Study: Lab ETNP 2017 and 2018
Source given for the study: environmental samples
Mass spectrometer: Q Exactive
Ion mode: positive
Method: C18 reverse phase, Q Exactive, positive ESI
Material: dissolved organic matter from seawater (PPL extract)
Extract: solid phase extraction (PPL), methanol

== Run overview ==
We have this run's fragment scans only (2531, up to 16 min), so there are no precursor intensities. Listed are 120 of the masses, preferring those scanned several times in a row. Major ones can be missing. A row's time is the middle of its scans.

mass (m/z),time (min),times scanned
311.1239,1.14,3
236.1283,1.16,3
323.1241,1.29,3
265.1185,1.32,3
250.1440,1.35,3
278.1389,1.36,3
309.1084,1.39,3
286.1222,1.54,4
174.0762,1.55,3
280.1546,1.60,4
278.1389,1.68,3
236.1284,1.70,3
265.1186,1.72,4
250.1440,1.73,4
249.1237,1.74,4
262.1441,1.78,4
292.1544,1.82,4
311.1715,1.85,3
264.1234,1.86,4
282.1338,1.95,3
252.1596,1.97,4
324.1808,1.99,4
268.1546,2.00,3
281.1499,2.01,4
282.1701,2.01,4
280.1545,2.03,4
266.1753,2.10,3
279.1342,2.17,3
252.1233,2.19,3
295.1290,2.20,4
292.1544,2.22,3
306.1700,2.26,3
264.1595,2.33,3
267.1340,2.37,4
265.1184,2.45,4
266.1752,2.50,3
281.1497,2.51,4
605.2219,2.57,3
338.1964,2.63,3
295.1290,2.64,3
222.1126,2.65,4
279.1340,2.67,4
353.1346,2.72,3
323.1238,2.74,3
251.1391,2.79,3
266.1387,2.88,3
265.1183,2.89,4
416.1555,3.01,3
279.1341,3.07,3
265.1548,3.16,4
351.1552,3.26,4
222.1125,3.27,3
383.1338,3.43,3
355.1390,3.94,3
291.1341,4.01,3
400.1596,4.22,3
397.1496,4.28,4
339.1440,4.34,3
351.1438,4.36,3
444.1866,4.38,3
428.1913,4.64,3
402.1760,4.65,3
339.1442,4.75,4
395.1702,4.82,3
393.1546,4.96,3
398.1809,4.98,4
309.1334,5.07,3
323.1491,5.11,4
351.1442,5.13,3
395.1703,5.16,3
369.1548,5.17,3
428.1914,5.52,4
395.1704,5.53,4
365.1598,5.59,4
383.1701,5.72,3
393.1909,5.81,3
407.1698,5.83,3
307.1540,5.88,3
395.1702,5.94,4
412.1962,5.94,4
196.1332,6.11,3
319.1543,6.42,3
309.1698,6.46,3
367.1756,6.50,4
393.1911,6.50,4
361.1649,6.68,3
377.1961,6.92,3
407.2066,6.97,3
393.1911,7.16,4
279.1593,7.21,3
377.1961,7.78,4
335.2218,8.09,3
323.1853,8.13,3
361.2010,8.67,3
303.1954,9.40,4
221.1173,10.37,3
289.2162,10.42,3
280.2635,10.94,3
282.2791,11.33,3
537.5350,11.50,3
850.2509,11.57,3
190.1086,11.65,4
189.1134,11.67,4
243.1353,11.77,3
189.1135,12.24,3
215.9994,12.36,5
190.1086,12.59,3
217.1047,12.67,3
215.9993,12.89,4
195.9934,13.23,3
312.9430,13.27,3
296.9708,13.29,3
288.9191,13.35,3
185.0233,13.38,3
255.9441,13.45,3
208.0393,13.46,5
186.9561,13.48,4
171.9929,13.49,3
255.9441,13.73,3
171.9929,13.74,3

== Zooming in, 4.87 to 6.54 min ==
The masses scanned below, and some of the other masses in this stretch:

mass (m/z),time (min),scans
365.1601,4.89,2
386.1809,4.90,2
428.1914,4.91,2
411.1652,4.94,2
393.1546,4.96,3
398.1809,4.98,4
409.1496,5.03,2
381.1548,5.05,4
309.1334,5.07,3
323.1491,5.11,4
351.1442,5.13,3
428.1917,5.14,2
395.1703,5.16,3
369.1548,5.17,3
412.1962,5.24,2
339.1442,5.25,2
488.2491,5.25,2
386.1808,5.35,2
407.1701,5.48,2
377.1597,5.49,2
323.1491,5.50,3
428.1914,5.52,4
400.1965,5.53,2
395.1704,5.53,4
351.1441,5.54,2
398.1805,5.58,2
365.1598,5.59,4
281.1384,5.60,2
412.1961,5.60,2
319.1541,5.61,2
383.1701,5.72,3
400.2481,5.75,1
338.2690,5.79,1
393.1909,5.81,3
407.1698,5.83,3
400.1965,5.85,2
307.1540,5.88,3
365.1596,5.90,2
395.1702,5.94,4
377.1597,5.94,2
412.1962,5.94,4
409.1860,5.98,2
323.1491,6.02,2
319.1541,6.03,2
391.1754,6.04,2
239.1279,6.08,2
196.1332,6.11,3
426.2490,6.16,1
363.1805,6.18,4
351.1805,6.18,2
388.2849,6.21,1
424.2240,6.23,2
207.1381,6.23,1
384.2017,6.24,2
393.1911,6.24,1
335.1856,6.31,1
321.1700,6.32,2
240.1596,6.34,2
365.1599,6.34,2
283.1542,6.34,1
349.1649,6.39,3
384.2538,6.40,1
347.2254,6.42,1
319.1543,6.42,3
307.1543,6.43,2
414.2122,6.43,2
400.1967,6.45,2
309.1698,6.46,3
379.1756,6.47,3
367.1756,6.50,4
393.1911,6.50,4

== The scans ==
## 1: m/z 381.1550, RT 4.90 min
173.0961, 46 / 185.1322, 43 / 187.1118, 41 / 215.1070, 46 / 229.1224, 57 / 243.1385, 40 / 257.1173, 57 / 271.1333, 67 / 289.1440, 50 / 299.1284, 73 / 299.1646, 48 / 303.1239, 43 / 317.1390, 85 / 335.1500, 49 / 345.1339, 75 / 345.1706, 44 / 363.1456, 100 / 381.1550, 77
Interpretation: Losses from the precursor: H2O to 363.1456, 2 H2O to 345.1339, CH2O2 to 335.1500, CH2O2 + H2O to 317.1390. Ion C19H25O8+, likely [M+H]+ of C19H24O8; structure open.

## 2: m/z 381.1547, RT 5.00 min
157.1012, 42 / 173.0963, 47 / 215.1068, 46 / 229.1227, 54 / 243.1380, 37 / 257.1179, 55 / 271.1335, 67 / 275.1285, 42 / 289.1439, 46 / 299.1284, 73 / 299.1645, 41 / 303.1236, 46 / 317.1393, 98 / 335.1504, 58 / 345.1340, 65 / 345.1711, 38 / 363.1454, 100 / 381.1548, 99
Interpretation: Losses from the precursor: H2O to 363.1454, 2 H2O to 345.1340, CH2O2 to 335.1504, CH2O2 + H2O to 317.1393. Ion C19H25O8+, likely [M+H]+ of C19H24O8; structure open.

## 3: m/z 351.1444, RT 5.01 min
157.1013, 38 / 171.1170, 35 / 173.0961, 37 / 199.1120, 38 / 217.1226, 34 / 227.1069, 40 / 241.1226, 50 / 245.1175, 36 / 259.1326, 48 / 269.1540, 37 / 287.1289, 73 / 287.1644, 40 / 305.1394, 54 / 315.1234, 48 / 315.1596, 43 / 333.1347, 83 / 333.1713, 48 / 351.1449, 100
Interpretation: Losses from the precursor: H2O to 333.1347, 2 H2O to 315.1234, CH2O2 to 305.1394, CH2O2 + H2O to 287.1289. Ion C18H23O7+, likely [M+H]+ of C18H22O7; structure open.

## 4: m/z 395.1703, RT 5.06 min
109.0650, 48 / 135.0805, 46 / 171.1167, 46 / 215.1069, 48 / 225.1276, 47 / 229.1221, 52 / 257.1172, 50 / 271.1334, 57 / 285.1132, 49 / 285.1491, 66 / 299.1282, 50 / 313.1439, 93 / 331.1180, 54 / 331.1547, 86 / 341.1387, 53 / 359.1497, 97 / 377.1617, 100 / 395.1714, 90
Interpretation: Losses from the precursor: 2 H2O to 359.1497, 3 H2O to 341.1387, CH2O2 + H2O to 331.1547, C6H12O6 to 215.1069. Fragment formulas: 359.1497 C20H23O6+, 313.1439 C19H21O4+. Ion C20H27O8+, likely [M+H]+ of C20H26O8; structure open.

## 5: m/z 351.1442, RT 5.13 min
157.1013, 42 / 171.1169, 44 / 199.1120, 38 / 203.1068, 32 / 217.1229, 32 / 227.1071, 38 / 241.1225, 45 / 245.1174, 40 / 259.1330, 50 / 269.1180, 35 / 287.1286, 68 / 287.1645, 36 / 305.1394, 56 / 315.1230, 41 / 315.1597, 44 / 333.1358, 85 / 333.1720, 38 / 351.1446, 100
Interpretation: Losses from the precursor: 2 H2O to 315.1230, CH2O2 to 305.1394, CH2O2 + H2O to 287.1286. Assigned product ions: 305.1394 C17H21O5+, 287.1286 C17H19O4+. Ion C18H23O7+, likely [M+H]+ of C18H22O7; structure open.

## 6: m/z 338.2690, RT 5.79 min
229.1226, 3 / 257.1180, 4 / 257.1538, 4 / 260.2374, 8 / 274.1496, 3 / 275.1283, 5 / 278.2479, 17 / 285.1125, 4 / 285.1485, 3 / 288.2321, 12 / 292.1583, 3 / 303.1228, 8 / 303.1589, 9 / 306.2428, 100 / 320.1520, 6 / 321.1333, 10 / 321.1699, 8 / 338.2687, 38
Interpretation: Losses from the precursor: CH4O to 306.2428, C2H4O2 to 278.2479. Assigned ions: 306.2428 C19H32NO2+, 288.2321 C19H30NO+, 278.2479 C18H32NO+, 260.2374 C18H30N+. Ion C20H36NO3+, likely [M+H]+ of C20H35NO3; structure open.

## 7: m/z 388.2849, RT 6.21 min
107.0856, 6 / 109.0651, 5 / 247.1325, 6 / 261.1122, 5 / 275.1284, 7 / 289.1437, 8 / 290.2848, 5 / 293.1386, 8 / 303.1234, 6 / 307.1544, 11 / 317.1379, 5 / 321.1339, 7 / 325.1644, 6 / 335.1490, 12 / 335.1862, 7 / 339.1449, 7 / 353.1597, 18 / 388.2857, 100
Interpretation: By mass alone: 109.0651 C7H9O+, 107.0856 C8H11+.

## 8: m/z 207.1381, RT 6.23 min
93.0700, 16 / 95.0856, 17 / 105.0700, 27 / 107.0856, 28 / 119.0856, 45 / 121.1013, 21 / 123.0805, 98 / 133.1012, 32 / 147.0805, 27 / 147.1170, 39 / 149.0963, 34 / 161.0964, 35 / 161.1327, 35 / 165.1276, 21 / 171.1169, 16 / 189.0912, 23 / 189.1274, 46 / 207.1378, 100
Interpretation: Composition C13H19O2+; not identified further.
Candidates for C13H18O2 [M+H]+, with the chance of each: 4-Oxo-b-ionone, CC(=O)C=CC1=C(C)C(=O)CCC1(C)C, p=8%; 3,5,5-trimethyl-4-[(E)-3-oxobut-1-enyl]cyclohex-2-en-1-one, CC(=O)C=CC1C(C)=CC(=O)CC1(C)C, p=5%; CC1=CCC2(O1)C(C)=CC(=O)CC2(C)C, p=5%; other, p=82%

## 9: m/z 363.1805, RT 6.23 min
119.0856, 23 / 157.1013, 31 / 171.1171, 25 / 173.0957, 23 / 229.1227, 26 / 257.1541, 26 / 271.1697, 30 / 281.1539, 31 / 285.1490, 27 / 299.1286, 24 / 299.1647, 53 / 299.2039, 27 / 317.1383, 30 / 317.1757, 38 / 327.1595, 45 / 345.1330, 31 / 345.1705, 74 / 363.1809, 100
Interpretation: Composition C20H27O6+; not identified further.

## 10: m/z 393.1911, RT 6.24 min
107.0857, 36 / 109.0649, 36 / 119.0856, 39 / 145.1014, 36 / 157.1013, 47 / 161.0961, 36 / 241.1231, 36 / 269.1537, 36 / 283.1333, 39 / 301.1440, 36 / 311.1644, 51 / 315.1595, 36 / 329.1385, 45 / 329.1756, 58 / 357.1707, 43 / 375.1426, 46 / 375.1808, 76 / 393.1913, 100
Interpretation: Fragments: 375.1808 C21H27O6+, 329.1756 C20H25O4+, 311.1644 C20H23O3+, 157.1013 C12H13+. Ion C21H29O7+, likely [M+H]+ of C21H28O7; structure open.

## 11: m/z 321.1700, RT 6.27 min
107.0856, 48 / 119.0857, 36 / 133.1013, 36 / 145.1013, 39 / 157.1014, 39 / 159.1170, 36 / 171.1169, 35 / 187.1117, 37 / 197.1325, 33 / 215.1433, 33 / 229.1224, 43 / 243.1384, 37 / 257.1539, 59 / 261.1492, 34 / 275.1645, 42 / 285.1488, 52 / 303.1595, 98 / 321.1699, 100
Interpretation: Assigned product ions: 303.1595 C18H23O4+, 285.1488 C18H21O3+, 275.1645 C17H23O3+, 257.1539 C17H21O2+, 229.1224 C15H17O2+, 107.0856 C8H11+. Composition C18H25O5+; not identified further.

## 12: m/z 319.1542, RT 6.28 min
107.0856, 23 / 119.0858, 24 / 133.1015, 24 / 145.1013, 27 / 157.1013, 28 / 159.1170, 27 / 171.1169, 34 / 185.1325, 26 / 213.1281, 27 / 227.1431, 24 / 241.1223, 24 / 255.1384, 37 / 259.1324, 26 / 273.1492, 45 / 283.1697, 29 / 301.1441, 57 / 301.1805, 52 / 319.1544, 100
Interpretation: Composition C18H23O5+; not identified further.

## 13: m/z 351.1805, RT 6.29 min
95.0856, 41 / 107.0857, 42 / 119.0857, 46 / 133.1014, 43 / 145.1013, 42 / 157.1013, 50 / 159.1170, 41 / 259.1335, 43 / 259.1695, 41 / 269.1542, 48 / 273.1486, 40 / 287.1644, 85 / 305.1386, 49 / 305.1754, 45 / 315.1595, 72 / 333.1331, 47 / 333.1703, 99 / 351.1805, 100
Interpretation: Composition C19H27O6+; not identified further.

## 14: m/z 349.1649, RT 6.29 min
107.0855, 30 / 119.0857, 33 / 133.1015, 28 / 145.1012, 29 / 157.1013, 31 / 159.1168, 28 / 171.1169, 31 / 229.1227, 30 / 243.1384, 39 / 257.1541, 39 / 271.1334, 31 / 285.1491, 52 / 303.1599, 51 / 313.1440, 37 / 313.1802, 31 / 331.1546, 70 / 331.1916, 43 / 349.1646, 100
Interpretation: Composition C19H25O6+; not identified further.

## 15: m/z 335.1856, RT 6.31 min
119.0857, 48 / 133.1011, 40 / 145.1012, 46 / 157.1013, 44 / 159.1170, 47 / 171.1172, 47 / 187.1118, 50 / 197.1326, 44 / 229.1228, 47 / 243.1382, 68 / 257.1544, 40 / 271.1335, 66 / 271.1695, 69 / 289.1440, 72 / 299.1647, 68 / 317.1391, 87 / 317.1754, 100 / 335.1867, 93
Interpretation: Assigned ions: 317.1754 C19H25O4+, 299.1647 C19H23O3+, 289.1440 C17H21O4+, 271.1695 C18H23O2+, 271.1335 C17H19O3+, 243.1382 C16H19O2+. Composition C19H27O5+; not identified further.

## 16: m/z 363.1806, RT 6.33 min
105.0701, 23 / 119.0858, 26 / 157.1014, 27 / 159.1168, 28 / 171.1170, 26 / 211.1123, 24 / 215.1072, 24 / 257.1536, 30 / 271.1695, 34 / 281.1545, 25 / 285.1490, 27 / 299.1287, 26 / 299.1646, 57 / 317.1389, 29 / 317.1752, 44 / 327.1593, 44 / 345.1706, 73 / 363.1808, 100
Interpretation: Ion C20H27O6+, likely [M+H]+ of C20H26O6; structure open.

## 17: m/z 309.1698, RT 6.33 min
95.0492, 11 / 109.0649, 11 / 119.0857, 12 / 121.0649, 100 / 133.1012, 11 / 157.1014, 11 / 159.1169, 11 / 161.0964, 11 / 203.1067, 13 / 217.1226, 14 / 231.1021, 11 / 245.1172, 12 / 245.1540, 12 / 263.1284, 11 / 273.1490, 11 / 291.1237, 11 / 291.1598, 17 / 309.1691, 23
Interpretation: Composition C17H25O5+; not identified further.

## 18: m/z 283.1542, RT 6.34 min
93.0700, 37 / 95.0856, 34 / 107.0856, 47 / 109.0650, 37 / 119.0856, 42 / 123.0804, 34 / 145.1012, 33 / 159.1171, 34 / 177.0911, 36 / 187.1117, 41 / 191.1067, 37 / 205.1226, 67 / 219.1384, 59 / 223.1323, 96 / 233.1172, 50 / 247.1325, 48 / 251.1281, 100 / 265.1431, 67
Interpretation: Composition C15H23O5+; not identified further.

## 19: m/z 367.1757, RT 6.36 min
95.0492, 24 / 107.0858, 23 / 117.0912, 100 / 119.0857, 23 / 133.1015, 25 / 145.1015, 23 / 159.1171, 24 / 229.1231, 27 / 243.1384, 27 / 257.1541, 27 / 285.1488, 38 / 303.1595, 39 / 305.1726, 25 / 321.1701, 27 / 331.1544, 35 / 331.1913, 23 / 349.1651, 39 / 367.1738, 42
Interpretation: Fragments: 303.1595 C18H23O4+, 117.0912 C6H13O2+. Composition C19H27O7+; not identified further.

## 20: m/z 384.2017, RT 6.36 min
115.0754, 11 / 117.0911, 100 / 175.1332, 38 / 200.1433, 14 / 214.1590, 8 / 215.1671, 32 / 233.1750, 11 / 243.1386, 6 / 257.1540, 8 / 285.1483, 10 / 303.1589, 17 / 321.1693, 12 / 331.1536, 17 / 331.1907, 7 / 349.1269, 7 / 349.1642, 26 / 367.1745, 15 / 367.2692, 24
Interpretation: Best ion formula, uncertain: C19H30NO7+. This ion alone may not settle the call.

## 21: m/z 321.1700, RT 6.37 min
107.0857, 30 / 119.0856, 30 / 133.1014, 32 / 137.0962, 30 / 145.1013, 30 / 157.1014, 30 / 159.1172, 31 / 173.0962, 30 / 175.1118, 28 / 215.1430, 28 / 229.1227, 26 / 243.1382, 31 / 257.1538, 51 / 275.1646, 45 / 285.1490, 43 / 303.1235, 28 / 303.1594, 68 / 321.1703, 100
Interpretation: Assigned ions: 303.1594 C18H23O4+, 285.1490 C18H21O3+, 275.1646 C17H23O3+, 257.1538 C17H21O2+. Composition C18H25O5+; not identified further.

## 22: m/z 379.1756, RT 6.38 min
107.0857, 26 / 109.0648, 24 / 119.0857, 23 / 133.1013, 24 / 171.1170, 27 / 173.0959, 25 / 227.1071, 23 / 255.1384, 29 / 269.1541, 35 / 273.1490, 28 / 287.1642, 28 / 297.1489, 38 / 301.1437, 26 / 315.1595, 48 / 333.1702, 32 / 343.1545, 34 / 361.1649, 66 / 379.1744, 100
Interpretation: Composition C20H27O7+; not identified further.

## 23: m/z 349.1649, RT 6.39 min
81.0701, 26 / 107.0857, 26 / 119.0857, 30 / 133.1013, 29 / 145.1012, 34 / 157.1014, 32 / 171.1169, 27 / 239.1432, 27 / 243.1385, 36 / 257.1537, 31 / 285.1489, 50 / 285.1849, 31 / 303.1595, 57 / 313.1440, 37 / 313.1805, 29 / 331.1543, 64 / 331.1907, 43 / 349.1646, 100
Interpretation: Composition C19H25O6+; not identified further.

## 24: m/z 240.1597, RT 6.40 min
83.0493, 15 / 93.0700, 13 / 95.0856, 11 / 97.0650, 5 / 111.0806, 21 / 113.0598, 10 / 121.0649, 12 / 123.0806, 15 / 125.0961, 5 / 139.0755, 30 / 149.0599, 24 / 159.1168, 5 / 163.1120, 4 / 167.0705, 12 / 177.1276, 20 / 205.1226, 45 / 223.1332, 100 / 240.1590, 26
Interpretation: Peaks explained: 223.1332 C13H19O3+, 205.1226 C13H17O2+, 177.1276 C12H17O+, 139.0755 C8H11O2+, 111.0806 C7H11O+, 83.0493 C5H7O+. Composition C13H22NO3+; not identified further.

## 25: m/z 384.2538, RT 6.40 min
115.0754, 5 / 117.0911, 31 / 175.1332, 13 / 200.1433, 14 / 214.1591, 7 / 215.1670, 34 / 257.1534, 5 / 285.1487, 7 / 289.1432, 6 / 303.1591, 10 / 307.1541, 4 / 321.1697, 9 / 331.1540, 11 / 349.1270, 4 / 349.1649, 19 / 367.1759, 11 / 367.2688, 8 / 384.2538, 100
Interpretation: Best ion formula, uncertain: C24H34NO3+. This scan alone may not settle the call.

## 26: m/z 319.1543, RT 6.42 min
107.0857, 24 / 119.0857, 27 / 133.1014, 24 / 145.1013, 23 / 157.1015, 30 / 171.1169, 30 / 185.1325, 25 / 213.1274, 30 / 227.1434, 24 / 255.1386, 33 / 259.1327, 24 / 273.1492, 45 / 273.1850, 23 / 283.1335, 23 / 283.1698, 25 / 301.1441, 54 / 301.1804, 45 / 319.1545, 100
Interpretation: Composition C18H23O5+; not identified further.

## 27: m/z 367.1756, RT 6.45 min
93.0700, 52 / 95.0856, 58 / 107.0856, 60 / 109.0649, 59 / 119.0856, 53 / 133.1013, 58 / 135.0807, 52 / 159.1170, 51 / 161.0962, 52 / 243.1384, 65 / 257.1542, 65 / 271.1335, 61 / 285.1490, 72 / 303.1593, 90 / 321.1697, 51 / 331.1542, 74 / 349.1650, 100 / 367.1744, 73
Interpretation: Fragments: 349.1650 C19H25O6+, 331.1542 C19H23O5+, 303.1593 C18H23O4+, 285.1490 C18H21O3+. Composition C19H27O7+; not identified further.

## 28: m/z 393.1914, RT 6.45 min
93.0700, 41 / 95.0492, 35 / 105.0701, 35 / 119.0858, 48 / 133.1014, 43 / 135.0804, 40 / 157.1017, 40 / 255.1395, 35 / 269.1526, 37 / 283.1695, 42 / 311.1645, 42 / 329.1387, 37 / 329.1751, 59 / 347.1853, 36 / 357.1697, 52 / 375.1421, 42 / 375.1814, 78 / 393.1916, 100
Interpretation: Ion C21H29O7+, likely [M+H]+ of C21H28O7; structure open.

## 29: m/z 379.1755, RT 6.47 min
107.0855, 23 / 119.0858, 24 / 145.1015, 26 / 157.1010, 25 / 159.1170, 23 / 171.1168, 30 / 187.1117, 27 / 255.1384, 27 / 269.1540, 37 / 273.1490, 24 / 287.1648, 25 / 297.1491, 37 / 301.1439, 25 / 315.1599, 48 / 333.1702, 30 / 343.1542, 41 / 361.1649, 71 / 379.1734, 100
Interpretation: Composition C20H27O7+; not identified further.

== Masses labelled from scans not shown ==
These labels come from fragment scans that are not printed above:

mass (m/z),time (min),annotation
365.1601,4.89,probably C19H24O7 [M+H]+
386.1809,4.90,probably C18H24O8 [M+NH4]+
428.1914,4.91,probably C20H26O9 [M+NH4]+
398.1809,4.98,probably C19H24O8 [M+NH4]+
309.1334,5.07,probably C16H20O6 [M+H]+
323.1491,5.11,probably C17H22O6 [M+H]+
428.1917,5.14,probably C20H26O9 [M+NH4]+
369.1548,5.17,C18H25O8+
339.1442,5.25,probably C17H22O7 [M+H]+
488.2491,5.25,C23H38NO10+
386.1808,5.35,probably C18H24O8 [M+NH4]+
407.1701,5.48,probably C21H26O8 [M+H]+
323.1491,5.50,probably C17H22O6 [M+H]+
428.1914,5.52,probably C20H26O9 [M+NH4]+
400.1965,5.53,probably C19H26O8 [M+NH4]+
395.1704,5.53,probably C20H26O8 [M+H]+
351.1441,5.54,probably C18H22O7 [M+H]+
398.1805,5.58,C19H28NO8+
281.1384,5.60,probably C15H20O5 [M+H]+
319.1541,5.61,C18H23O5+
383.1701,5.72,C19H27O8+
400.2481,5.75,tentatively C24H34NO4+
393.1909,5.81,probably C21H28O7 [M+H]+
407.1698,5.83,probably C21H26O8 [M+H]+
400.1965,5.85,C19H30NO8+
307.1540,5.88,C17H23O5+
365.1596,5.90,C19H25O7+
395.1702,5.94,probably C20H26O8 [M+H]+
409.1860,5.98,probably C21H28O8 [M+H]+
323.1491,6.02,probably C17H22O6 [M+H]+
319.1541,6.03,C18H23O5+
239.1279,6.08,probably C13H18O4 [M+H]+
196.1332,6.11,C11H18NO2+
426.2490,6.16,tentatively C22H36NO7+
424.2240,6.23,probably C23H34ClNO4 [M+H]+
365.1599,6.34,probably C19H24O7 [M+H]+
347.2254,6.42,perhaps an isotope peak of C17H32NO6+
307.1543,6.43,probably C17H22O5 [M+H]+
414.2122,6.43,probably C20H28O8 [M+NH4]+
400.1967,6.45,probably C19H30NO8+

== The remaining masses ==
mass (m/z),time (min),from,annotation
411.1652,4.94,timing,probably [M+H]+ of the molecule that gives 428.1914 (C20H26O9)
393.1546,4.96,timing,probably [M+H-H2O]+ of the molecule that gives 428.1914 (C20H26O9)
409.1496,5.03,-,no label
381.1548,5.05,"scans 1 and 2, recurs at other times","probably C19H24O8 [M+H]+ (perhaps background, or a peak's tail)"
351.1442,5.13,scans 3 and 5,probably C18H22O7 [M+H]+
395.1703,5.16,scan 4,probably C20H26O8 [M+H]+
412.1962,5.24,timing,probably [M+NH4]+ of the molecule that gives 395.1703 (C20H26O8)
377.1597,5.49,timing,probably [M+H-H2O]+ of the molecule that gives 395.1704 (C20H26O8)
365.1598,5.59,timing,probably [M+H-H2O]+ of the molecule that gives 400.1965 (C19H26O8)
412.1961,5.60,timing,probably [M+NH4]+ of the molecule that gives 395.1704 (C20H26O8)
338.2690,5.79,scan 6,probably C20H35NO3 [M+H]+
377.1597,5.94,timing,probably [M+H-H2O]+ of the molecule that gives 395.1702 (C20H26O8)
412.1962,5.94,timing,probably [M+NH4]+ of the molecule that gives 395.1702 (C20H26O8)
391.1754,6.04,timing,probably [M+H-H2O]+ of the molecule that gives 409.1860 (C21H28O8)
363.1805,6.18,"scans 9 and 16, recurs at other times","probably C20H26O6 [M+H]+ (perhaps background, or a peak's tail)"
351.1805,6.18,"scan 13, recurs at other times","C19H27O6+ (perhaps background, or a peak's tail)"
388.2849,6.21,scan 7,no label
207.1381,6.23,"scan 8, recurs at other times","C13H19O2+ (perhaps background, or a peak's tail)"
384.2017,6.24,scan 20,tentatively C19H30NO7+
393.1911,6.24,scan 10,probably C21H28O7 [M+H]+
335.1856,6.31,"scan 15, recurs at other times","C19H27O5+ (perhaps background, or a peak's tail)"
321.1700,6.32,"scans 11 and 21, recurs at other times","C18H25O5+ (perhaps background, or a peak's tail)"
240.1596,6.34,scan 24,C13H22NO3+
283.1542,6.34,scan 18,C15H23O5+
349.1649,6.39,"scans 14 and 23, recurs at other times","C19H25O6+ (perhaps background, or a peak's tail)"
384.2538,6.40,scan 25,tentatively C24H34NO3+
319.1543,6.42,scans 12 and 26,C18H23O5+
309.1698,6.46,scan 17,C17H25O5+
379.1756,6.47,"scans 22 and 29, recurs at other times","C20H27O7+ (perhaps background, or a peak's tail)"
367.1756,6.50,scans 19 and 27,C19H27O7+
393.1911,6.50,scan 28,probably C21H28O7 [M+H]+

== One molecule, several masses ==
- At 4.91 min, 3 masses probably come from one molecule, C20H26O9: 428.1914 [M+NH4]+, 411.1652 [M+H]+ and 393.1546 [M+H-H2O]+.
- At 5.16 min, 2 masses probably come from one molecule, C20H26O8: 395.1703 [M+H]+ and 412.1962 [M+NH4]+.
- At 5.53 min, 2 masses probably come from one molecule, C19H26O8: 400.1965 [M+NH4]+ and 365.1598 [M+H-H2O]+.
- At 5.53 min, 3 masses probably come from one molecule, C20H26O8: 395.1704 [M+H]+, 412.1961 [M+NH4]+ and 377.1597 [M+H-H2O]+.
- At 5.94 min, 3 masses probably come from one molecule, C20H26O8: 395.1702 [M+H]+, 412.1962 [M+NH4]+ and 377.1597 [M+H-H2O]+.
- At 5.98 min, 2 masses probably come from one molecule, C21H28O8: 409.1860 [M+H]+ and 391.1754 [M+H-H2O]+.